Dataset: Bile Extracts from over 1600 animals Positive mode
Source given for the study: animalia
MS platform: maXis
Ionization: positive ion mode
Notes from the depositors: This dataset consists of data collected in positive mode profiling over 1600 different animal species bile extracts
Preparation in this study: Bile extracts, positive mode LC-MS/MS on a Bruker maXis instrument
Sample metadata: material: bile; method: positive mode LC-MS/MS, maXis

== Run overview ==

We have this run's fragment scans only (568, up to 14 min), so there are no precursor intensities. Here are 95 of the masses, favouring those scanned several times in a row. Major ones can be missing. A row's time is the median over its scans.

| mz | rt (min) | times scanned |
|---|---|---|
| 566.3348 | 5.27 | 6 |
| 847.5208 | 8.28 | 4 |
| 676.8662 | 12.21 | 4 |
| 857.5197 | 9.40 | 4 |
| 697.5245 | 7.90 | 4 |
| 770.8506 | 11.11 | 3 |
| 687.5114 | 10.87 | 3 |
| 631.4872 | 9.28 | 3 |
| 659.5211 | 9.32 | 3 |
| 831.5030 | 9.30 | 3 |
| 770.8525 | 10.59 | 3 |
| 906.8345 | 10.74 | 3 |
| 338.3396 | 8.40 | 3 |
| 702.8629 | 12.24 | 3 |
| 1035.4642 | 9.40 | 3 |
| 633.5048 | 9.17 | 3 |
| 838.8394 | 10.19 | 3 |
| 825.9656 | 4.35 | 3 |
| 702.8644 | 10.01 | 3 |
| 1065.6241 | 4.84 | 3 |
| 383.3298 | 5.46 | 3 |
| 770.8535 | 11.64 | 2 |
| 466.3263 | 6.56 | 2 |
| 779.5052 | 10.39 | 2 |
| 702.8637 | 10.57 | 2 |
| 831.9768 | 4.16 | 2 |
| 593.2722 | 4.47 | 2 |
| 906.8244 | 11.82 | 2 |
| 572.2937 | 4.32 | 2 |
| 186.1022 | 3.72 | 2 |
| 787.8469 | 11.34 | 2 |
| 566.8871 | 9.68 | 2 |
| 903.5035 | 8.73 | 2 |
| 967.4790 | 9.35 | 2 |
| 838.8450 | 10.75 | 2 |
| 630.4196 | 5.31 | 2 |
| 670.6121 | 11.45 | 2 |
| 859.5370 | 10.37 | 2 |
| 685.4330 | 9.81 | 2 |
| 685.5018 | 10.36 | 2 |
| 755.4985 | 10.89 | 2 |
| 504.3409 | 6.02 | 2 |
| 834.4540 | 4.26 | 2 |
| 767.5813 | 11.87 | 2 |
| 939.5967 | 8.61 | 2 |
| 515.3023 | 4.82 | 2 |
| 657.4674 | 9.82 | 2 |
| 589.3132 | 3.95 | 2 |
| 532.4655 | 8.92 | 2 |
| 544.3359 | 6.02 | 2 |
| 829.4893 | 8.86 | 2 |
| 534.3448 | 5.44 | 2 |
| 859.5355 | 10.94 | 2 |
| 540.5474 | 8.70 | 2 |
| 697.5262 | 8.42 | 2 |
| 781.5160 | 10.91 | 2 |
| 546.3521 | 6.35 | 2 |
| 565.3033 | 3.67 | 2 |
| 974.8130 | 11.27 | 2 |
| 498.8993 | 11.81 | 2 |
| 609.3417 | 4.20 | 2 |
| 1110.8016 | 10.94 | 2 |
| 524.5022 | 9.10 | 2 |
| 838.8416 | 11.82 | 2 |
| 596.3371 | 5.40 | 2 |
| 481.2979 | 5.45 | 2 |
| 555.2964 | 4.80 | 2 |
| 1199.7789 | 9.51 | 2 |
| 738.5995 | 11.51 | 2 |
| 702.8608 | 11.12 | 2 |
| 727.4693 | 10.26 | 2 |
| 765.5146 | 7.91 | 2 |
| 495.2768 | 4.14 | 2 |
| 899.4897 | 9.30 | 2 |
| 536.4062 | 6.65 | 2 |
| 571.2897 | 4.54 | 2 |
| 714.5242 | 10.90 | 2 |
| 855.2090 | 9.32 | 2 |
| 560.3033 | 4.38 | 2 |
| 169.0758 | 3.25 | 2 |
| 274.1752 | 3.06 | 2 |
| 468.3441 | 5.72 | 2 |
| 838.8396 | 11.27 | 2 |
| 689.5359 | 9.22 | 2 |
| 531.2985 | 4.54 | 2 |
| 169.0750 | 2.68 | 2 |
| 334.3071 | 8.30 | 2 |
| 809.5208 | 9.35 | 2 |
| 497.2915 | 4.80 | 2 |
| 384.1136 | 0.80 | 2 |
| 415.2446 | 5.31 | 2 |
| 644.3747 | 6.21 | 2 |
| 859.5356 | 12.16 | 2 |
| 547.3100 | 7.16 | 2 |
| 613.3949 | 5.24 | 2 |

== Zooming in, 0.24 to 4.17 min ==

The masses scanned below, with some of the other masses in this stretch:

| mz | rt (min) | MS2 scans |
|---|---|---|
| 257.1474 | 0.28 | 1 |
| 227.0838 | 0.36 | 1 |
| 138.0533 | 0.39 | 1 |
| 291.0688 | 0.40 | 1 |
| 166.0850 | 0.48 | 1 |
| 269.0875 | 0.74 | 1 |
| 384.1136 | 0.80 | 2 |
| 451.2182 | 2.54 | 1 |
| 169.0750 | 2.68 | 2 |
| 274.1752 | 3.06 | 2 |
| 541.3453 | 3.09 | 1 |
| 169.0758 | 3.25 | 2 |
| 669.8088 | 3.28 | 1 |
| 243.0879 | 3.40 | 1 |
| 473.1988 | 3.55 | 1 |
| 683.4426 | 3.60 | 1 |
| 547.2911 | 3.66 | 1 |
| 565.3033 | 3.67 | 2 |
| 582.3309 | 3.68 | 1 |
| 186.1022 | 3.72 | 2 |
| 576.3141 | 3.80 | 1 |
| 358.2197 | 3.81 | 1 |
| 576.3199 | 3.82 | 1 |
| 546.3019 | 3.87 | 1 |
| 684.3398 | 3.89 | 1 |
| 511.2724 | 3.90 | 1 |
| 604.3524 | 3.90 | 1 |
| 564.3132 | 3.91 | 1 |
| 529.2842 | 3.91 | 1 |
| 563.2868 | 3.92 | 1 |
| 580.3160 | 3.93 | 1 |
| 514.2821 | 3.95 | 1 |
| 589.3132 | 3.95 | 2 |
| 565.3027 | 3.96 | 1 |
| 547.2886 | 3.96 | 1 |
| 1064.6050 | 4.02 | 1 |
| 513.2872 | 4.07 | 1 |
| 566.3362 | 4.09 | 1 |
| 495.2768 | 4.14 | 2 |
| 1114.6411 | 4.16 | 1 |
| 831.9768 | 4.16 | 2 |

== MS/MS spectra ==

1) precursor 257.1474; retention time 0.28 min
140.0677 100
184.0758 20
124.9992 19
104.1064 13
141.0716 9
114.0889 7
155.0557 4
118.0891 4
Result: Composition C10H22N2NaO4+; not identified further. (p = 0.93). Likely class: Carboxylic acids and derivatives.
Peaks: 140.0677 C5H11NNaO2+; 114.0889 C6H12NO+; 104.1064 C5H14NO+

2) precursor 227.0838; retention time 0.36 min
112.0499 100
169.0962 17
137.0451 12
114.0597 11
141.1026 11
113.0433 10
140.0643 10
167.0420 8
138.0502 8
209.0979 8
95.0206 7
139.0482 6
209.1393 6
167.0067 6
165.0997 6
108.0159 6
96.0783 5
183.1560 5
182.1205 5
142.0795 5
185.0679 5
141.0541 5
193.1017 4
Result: Formula candidates: C10H15N2O2S+, score 0.12.

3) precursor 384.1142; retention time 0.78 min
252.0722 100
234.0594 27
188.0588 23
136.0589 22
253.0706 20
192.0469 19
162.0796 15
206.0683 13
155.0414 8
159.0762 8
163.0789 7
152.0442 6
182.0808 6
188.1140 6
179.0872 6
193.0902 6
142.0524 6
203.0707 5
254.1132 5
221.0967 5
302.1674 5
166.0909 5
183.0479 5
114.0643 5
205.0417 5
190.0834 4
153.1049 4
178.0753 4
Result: Level 3: C14H17N5O8 | [M+H]+ | S-N6-succinyladenosine or isomer | OC(=O)CC(Nc1ncnc2c1ncn2C1OC(CO)C(O)C1O)C(=O)O. Compound class: Purine nucleosides.
Peaks: 252.0722 C9H10N5O4+; 136.0589 C4H10NO4+

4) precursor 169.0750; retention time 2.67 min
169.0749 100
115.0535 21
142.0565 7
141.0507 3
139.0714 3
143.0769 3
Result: [M+H]+ of C11H8N2; a weak lead is Norharman, c1ccc2c(c1)[nH]c1cnccc12 or something close to it. (p = 0.61). Likely class: Indoles and derivatives.
Peaks: 169.0749 C11H9N2+ (precursor); 115.0535 C9H7+ (loss of C2H2N2)
Ranked candidates for C11H8N2 [M+H]+: Norharman, c1ccc2c(c1)[nH]c1cnccc12 (0.44); not listed (0.56)

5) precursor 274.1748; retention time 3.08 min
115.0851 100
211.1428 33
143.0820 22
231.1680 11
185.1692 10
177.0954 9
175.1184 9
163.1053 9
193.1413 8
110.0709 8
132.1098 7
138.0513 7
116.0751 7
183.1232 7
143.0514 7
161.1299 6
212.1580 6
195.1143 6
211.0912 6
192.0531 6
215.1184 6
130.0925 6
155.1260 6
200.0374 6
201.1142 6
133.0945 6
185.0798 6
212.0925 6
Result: Precursor loses HNCO to 231.1680. Small ions: 163.1053 C6H15N2O3+, 115.0851 C5H11N2O+. Formula candidates: C12H24N3O4+, score 0.11.

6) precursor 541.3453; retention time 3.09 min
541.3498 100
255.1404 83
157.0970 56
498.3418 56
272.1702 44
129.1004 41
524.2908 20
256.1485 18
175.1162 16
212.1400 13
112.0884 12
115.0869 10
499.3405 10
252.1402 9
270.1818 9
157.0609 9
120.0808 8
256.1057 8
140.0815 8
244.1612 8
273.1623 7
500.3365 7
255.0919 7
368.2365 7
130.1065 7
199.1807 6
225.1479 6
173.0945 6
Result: Precursor loses HNCO to 498.3418. Small ions: 115.0869 C5H11N2O+.

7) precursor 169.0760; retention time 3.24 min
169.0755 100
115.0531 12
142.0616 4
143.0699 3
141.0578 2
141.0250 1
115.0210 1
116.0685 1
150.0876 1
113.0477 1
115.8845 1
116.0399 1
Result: Ion C11H9N2+, likely [M+H]+ of C11H8N2; structure open. This scan alone may not settle the call. (p = 0.92).
Peaks: 169.0755 C11H9N2+ (precursor); 115.0531 C9H7+ (loss of C2H2N2)
Ranked candidates for C11H8N2 [M+H]+: Norharman, c1ccc2c(c1)[nH]c1cnccc12 (0.35); Carboline, c1ccc2c(c1)[nH]c1ncccc12 (0.10); 1H-pyrrolo[3,2-h]quinoline, c1cnc2c(c1)ccc1cc[nH]c12 (0.06); 3H-pyrrolo[2,3-c]isoquinoline, c1ccc2c(c1)cnc1[nH]ccc12 (0.03); not listed (0.46)

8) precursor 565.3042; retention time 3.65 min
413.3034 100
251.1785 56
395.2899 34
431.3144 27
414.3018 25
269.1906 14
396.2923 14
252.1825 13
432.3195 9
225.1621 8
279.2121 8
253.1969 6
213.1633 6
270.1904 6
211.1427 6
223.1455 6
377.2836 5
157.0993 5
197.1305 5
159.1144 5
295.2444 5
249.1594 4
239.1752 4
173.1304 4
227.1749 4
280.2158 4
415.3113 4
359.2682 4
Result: Ion C27H49O10S+, likely [M+H]+ of C27H48O10S; structure open. (p = 0.90). Likely class: Steroids and steroid derivatives.
Peaks: 431.3144 C24H47O4S+; 413.3034 C24H45O3S+; 295.2444 C19H35S+; 251.1785 C19H23+; 225.1621 C17H21+; 223.1455 C17H19+; 213.1633 C16H21+; 197.1305 C15H17+; 173.1304 C13H17+; 159.1144 C12H15+; 157.0993 C12H13+

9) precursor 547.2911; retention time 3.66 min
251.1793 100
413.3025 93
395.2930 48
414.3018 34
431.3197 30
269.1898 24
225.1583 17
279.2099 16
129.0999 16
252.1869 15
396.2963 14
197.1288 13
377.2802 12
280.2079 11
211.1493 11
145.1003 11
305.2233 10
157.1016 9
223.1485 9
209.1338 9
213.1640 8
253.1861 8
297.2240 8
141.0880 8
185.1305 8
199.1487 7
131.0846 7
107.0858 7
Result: Appears at about the same time as scan 8, and the two masses fit one molecule, C27H48O10S, as [M+H]+ there and [M+H-H2O]+ here. That would make the ion C27H47O9S+.
Peaks: 431.3197 C24H47O4S+; 413.3025 C24H45O3S+; 395.2930 C24H43O2S+; 297.2240 C18H33OS+; 185.1305 C14H17+; 157.1016 C12H13+; 145.1003 C11H13+; 131.0846 C10H11+; 107.0858 C8H11+

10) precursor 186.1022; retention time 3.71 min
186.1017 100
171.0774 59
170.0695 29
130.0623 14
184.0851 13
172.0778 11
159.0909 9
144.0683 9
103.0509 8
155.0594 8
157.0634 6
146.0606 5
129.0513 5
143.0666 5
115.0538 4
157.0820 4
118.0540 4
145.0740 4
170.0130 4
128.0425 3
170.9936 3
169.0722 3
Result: Ion C11H12N3+, likely [M+H]+ of C11H11N3; structure open. (p = 0.87).
Peaks: 186.1017 C11H12N3+ (precursor); 170.0695 C10H8N3+ (loss of CH4); 159.0909 C10H11N2+ (loss of HCN); 155.0594 C10H7N2+ (loss of CH5N); 115.0538 C9H7+ (loss of C2H5N3)
Ranked candidates for C11H11N3 [M+H]+: N-methyl-5-phenylpyrimidin-2-amine, CNc1ncc(-c2ccccc2)cn1 (0.38); not listed (0.62)

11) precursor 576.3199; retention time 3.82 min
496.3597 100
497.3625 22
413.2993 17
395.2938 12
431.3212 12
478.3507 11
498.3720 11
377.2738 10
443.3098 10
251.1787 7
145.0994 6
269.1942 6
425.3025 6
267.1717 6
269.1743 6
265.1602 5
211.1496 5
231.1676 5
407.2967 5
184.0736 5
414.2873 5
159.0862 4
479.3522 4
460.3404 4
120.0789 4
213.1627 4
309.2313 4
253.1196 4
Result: Formula candidates: C28H52NO7P2+, score 0.13.

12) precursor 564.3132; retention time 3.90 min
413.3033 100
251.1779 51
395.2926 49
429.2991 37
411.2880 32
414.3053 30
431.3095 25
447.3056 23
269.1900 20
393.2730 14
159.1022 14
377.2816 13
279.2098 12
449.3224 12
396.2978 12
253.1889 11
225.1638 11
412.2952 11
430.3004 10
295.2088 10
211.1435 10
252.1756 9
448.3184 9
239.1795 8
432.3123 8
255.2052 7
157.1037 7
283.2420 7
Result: Formula candidates: C28H47NNaO9+, score 0.11.

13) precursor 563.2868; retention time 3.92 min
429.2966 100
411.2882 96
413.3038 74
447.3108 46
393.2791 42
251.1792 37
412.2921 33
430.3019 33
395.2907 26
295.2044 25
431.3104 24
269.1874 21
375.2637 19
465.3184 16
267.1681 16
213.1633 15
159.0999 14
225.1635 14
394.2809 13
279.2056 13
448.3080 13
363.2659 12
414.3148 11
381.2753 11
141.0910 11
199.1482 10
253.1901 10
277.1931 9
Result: Composition C27H47O10S+; not identified further. (p = 0.96). Likely class: Steroids and steroid derivatives.
Peaks: 465.3184 C27H45O6+ (loss of H2O4S); 447.3108 C24H47O5S+; 429.2966 C24H45O4S+; 413.3038 C24H45O3S+; 411.2882 C24H43O3S+; 381.2753 C26H37O2+; 277.1931 C21H25+; 269.1874 C19H25O+; 213.1633 C16H21+; 159.0999 C8H15O3+; 141.0910 C8H13O2+

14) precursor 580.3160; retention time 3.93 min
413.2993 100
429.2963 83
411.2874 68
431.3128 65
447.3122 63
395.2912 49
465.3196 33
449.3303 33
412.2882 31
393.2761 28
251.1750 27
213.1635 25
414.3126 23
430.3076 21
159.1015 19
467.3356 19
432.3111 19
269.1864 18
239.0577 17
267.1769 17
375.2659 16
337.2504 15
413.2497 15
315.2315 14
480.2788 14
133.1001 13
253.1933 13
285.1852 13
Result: Best ion formula, uncertain: C27H50NO10S+. Another ion of the same compound would help confirm this. (p = 0.81).
Peaks: 465.3196 C24H49O6S+; 449.3303 C24H49O5S+; 447.3122 C24H47O5S+; 431.3128 C24H47O4S+; 429.2963 C24H45O4S+; 411.2874 C24H43O3S+; 393.2761 C24H41O2S+; 375.2659 C24H39OS+; 269.1864 C19H25O+; 253.1933 C19H25+; 239.0577 C8H15O6S+; 213.1635 C16H21+; 159.1015 C8H15O3+; 133.1001 C10H13+

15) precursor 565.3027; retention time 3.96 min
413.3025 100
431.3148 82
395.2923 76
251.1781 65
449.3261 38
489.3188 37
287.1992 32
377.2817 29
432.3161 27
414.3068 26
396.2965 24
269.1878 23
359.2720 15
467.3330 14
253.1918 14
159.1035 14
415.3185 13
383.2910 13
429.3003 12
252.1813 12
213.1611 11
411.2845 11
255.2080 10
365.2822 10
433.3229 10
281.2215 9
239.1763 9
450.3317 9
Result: Ion C27H49O10S+, likely [M+H]+ of C27H48O10S; structure open. (p = 0.89). Likely class: Steroids and steroid derivatives.
Peaks: 467.3330 C27H47O6+ (loss of H2O4S); 449.3261 C24H49O5S+; 431.3148 C24H47O4S+; 429.3003 C24H45O4S+; 415.3185 C24H47O3S+; 413.3025 C24H45O3S+; 395.2923 C24H43O2S+; 383.2910 C26H39O2+; 377.2817 C24H41OS+; 359.2720 C24H39S+; 269.1878 C19H25O+; 255.2080 C19H27+; 253.1918 C19H25+; 251.1781 C19H23+; 239.1763 C18H23+; 213.1611 C16H21+

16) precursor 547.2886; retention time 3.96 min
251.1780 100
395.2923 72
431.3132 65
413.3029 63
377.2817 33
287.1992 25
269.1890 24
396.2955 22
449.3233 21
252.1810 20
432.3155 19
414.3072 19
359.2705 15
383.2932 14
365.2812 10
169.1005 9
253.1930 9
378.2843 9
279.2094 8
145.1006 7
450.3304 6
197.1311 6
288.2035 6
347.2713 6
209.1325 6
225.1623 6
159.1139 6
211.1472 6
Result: Appears at about the same time as scan 15, and the two masses fit one molecule, C27H48O10S, as [M+H]+ there and [M+H-H2O]+ here. That would make the ion C27H47O9S+.
Peaks: 449.3233 C27H45O5+ (loss of H2O4S); 431.3132 C24H47O4S+; 413.3029 C24H45O3S+; 395.2923 C24H43O2S+; 377.2817 C24H41OS+; 279.2094 C21H27+; 253.1930 C19H25+; 251.1780 C19H23+; 225.1623 C17H21+; 211.1472 C16H19+; 197.1311 C15H17+; 169.1005 C13H13+; 145.1006 C11H13+

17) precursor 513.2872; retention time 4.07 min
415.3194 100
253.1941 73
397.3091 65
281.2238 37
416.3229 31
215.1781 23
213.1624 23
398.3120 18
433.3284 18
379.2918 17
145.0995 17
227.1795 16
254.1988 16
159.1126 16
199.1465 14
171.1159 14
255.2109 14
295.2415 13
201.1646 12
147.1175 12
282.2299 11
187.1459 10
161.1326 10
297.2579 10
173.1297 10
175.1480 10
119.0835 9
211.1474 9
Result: Composition C27H45O7S+; not identified further. (p = 0.99).
Peaks: 433.3284 C27H45O4+ (loss of SO3); 415.3194 C27H43O3+ (loss of H2O4S); 397.3091 C24H45O2S+; 281.2238 C21H29+; 253.1941 C19H25+; 215.1781 C16H23+; 213.1624 C16H21+; 211.1474 C16H19+; 199.1465 C15H19+; 187.1459 C14H19+; 175.1480 C13H19+; 173.1297 C13H17+; 171.1159 C13H15+; 161.1326 C12H17+; 147.1175 C11H15+; 145.0995 C11H13+; 119.0835 C9H11+

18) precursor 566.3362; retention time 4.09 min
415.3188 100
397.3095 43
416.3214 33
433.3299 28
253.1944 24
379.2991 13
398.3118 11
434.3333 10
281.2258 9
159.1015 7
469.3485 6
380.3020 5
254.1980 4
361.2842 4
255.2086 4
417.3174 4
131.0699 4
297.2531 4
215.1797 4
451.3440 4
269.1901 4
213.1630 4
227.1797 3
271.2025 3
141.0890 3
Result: [M+NH4]+ of C27H48O9S; a weak lead is 5beta-scymnol sulfate, CC(CCC(O)C(CO)COS(=O)(=O)O)C1CCC2C3C(O)CC4CC(O)CCC4(C)C3CC(O)C12C or something close to it. (p = 0.51). Likely class: Steroids and steroid derivatives.
Peaks: 469.3485 C27H49O6+ (loss of H3NO3S); 433.3299 C24H49O4S+; 417.3174 C23H45O6+; 415.3188 C24H47O3S+; 397.3095 C24H45O2S+; 379.2991 C24H43OS+; 255.2086 C19H27+; 159.1015 C8H15O3+
Ranked candidates for C27H48O9S [M+NH4]+: 5beta-scymnol sulfate, CC(CCC(O)C(CO)COS(=O)(=O)O)C1CCC2C3C(O)CC4CC(O)CCC4(C)C3CC(O)C12C (0.18); not listed (0.82)

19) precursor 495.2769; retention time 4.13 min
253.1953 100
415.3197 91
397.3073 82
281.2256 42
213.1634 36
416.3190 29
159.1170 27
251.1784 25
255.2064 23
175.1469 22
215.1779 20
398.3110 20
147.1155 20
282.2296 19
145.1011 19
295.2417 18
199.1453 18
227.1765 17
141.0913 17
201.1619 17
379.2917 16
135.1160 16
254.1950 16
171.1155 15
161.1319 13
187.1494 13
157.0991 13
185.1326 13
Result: Ion C27H43O6S+, likely [M+H-2H2O]+ of C27H46O8S; structure open. (p = 0.80). Likely class: Steroids and steroid derivatives.
Peaks: 415.3197 C27H43O3+ (loss of SO3); 397.3073 C27H41O2+ (loss of H2O4S); 251.1784 C19H23+; 227.1765 C17H23+; 215.1779 C16H23+; 213.1634 C16H21+; 201.1619 C15H21+; 199.1453 C15H19+; 185.1326 C14H17+; 175.1469 C13H19+; 171.1155 C13H15+; 161.1319 C12H17+; 159.1170 C12H15+; 157.0991 C12H13+; 147.1155 C11H15+; 145.1011 C11H13+; 141.0913 C8H13O2+; 135.1160 C10H15+
Ranked candidates for C27H46O8S [M+H-2H2O]+: CC(CCC1OCC1COS(=O)(=O)O)C1CCC2C3C(O)CC4CC(O)CCC4(C)C3CC(O)C12C (in silico) (0.08); CC(COS(=O)(=O)O)C(=O)CCC(C)C1CCC2C3C(O)CC4CC(O)CCC4(C)C3CC(O)C12C (in silico) (0.03); not listed (0.89)

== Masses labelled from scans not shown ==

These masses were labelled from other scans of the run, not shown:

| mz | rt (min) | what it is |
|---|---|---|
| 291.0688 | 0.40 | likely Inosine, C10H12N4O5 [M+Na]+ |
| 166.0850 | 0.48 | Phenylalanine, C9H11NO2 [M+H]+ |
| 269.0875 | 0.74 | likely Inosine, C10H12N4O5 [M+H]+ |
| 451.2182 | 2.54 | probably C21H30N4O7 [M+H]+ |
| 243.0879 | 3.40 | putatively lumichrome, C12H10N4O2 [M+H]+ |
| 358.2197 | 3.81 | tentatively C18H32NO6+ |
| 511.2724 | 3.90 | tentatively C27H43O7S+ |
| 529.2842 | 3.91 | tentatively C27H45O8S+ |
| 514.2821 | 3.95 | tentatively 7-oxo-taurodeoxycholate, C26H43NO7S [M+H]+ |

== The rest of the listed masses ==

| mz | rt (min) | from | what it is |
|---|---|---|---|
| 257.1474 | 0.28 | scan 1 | C10H22N2NaO4+ |
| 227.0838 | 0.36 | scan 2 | unlabelled |
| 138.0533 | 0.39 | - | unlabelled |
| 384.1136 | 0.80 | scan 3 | tentatively S-N6-succinyladenosine or an isomer, C14H17N5O8 [M+H]+ |
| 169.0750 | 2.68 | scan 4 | tentatively Norharman or an isomer, C11H8N2 [M+H]+ |
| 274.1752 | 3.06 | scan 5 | unlabelled |
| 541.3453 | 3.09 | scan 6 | unlabelled |
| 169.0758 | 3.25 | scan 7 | probably C11H8N2 [M+H]+ |
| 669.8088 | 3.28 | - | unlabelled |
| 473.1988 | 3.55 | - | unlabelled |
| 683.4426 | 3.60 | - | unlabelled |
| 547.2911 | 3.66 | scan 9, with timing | probably [M+H-H2O]+ of the molecule that gives 565.3033 (C27H48O10S) |
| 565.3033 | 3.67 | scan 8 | probably C27H48O10S [M+H]+ |
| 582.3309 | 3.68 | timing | probably [M+NH4]+ of the molecule that gives 565.3033 (C27H48O10S) |
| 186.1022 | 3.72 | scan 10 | probably C11H11N3 [M+H]+ |
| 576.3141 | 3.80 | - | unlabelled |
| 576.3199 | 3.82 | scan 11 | unlabelled |
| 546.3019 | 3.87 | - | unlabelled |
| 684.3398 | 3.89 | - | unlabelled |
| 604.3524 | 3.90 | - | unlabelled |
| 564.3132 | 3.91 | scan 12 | unlabelled |
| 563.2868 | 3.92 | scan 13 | C27H47O10S+ |
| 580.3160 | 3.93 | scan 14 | tentatively C27H50NO10S+ |
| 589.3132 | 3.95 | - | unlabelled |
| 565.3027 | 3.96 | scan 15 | probably C27H48O10S [M+H]+ |
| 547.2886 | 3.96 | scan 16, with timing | probably [M+H-H2O]+ of the molecule that gives 565.3027 (C27H48O10S) |
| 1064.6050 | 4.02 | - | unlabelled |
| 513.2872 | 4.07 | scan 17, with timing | probably [M+H-2H2O]+ of the molecule that gives 566.3362 (tentatively 5beta-scymnol sulfate or an isomer) |
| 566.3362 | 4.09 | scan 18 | tentatively 5beta-scymnol sulfate or an isomer, C27H48O9S [M+NH4]+ |
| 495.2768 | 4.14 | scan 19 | probably C27H46O8S [M+H-2H2O]+ |
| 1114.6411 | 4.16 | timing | probably [2M+NH4]+ of the molecule that gives 566.3362 (tentatively 5beta-scymnol sulfate or an isomer) |
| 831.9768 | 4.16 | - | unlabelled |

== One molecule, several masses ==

- At 3.67 min, 3 masses probably come from one molecule, C27H48O10S: 565.3033 [M+H]+, 582.3309 [M+NH4]+ and 547.2911 [M+H-H2O]+.
- At 3.96 min, 2 masses probably come from one molecule, C27H48O10S: 565.3027 [M+H]+ and 547.2886 [M+H-H2O]+.
- At 4.09 min, 3 masses probably come from one molecule, tentatively 5beta-scymnol sulfate or an isomer (C27H48O9S): 566.3362 [M+NH4]+, 513.2872 [M+H-2H2O]+ and 1114.6411 [2M+NH4]+.